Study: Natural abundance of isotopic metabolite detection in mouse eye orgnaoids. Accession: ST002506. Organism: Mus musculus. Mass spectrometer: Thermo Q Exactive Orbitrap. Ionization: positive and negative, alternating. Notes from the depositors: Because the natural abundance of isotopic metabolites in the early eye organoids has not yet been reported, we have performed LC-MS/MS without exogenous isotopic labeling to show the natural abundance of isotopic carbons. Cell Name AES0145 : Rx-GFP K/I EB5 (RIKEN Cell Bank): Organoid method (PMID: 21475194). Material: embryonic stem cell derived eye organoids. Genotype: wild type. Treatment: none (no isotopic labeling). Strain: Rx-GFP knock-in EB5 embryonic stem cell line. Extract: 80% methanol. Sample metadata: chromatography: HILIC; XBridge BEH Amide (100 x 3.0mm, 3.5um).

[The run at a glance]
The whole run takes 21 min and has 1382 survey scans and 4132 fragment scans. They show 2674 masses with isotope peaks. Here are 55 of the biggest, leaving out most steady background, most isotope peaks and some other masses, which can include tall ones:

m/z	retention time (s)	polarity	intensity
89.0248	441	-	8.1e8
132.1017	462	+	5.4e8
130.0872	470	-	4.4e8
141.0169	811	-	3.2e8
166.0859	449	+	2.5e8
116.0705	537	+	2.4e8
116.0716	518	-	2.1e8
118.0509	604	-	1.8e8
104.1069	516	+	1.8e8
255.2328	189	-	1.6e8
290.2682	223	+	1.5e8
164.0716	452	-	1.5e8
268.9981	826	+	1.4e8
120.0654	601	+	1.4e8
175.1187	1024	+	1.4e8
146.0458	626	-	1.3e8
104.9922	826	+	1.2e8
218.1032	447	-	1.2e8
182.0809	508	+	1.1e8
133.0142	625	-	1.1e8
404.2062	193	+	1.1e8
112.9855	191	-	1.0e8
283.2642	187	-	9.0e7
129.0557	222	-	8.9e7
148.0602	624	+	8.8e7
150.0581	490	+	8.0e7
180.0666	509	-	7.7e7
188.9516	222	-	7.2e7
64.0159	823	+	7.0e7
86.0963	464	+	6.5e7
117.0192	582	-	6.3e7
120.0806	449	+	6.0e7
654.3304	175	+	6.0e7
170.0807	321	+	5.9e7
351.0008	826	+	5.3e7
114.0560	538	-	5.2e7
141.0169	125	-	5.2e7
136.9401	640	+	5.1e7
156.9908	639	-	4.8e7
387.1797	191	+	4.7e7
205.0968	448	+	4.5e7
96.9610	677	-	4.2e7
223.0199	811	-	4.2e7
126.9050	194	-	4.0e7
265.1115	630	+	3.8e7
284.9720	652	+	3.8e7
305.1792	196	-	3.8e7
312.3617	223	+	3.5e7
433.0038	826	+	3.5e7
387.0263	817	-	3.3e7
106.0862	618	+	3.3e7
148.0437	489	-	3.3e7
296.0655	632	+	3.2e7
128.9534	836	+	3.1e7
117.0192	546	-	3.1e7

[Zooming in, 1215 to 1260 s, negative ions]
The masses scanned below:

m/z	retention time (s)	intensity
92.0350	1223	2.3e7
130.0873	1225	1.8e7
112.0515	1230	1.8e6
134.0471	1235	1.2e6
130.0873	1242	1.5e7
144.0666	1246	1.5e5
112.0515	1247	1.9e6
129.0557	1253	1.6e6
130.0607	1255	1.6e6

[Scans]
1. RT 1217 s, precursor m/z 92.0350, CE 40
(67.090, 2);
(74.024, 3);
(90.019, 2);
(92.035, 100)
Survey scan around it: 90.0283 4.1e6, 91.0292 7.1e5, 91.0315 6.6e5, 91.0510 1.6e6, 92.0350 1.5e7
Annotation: Neutral losses: H2O to 74.024. Best ion formula, uncertain: C2H6NO3-.

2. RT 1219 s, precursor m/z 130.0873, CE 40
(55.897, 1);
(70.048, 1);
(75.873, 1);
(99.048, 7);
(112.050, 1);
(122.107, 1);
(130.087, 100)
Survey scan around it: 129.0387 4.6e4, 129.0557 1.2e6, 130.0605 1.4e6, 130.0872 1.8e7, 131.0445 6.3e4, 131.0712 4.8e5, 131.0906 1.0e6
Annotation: Ion formula C6H12NO2-; adduct and structure open.

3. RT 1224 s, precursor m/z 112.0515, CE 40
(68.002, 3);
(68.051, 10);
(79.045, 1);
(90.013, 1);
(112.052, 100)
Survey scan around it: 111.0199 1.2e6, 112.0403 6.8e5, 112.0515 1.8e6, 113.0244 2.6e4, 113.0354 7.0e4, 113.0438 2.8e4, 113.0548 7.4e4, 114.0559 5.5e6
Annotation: C4H6N3O-; most likely C4H7N3O as [M-H]-. No structure assigned.

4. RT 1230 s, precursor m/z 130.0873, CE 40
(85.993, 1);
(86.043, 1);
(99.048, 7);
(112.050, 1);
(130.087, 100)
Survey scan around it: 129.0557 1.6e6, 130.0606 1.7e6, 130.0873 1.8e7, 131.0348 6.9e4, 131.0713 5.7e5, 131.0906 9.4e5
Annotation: Best ion formula, uncertain: C6H12NO2-.

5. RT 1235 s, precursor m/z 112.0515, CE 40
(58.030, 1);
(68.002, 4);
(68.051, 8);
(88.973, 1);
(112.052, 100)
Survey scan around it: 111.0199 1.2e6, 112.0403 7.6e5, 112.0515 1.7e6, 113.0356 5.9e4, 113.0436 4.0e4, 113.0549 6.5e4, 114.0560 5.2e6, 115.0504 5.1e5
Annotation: C4H6N3O-; most likely C4H7N3O as [M-H]-. No structure assigned.

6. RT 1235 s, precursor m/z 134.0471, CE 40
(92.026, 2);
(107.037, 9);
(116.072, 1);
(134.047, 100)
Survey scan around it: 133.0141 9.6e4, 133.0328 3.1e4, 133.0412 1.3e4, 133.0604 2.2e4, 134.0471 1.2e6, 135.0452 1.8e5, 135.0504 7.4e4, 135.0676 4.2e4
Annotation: Assigned product ions: 107.037 C4H3N4-, 92.026 C4H2N3-. Ion formula C5H4N5-; adduct and structure open. (p = 1.00)

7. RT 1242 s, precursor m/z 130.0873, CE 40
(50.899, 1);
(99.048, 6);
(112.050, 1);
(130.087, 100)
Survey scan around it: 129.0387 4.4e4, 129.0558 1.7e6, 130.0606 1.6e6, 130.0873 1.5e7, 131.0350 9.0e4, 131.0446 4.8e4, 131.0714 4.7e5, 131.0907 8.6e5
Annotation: Ion formula C6H12NO2-; adduct and structure open.

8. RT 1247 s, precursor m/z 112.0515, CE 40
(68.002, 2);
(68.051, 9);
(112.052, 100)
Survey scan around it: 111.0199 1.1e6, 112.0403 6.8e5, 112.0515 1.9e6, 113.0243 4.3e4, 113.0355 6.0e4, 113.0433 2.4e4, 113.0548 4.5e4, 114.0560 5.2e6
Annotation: C4H6N3O-; most likely C4H7N3O as [M-H]-. No structure assigned.

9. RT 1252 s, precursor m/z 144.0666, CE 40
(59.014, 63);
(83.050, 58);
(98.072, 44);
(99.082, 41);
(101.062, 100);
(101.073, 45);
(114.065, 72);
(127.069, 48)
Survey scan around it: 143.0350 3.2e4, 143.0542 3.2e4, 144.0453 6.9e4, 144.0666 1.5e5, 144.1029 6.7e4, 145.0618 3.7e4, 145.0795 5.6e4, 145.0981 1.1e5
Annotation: Neutral losses: HNCO to 101.062. Assigned ions: 83.050 C5H7O-, 59.014 C2H3O2-. Best ion formula, uncertain: C6H10NO3-. Some main peaks are unassigned, so the spectrum may be mixed. The spectrum may be mixed.

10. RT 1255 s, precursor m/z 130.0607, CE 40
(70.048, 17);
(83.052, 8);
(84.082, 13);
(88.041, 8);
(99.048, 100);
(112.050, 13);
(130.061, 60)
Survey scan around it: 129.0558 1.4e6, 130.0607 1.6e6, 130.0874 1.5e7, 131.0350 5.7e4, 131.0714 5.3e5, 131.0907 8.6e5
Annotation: Low-mass fragments fit 88.041 C3H6NO2-. Formula: undetermined. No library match. The spectrum may be mixed.

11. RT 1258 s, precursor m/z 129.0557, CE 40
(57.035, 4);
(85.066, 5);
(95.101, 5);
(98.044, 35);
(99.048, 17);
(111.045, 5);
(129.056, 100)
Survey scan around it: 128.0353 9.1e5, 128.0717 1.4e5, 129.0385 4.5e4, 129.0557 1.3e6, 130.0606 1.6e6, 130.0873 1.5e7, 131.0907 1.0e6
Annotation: Neutral losses: H2O to 111.045, CO2 to 85.066. Low-mass fragments fit 111.045 C6H7O2-, 85.066 C5H9O-, 57.035 C3H5O-. Formula: undetermined. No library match.

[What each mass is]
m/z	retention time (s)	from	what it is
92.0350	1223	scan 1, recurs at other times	tentatively C2H6NO3- (perhaps background, or a peak's tail)
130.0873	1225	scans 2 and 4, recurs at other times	probably C6H12NO2- (perhaps background, or a peak's tail)
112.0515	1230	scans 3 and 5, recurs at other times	probably C4H7N3O [M-H]- (perhaps background, or a peak's tail)
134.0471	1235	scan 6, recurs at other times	C5H4N5- (perhaps background, or a peak's tail)
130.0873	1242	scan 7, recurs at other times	probably C6H12NO2- (perhaps background, or a peak's tail)
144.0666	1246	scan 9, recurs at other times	tentatively C6H10NO3- (the spectrum may be mixed) (perhaps background, or a peak's tail)
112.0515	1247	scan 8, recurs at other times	probably C4H7N3O [M-H]- (perhaps background, or a peak's tail)
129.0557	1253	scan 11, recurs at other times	not assigned (perhaps background, or a peak's tail)
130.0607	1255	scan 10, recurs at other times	not assigned (perhaps background, or a peak's tail)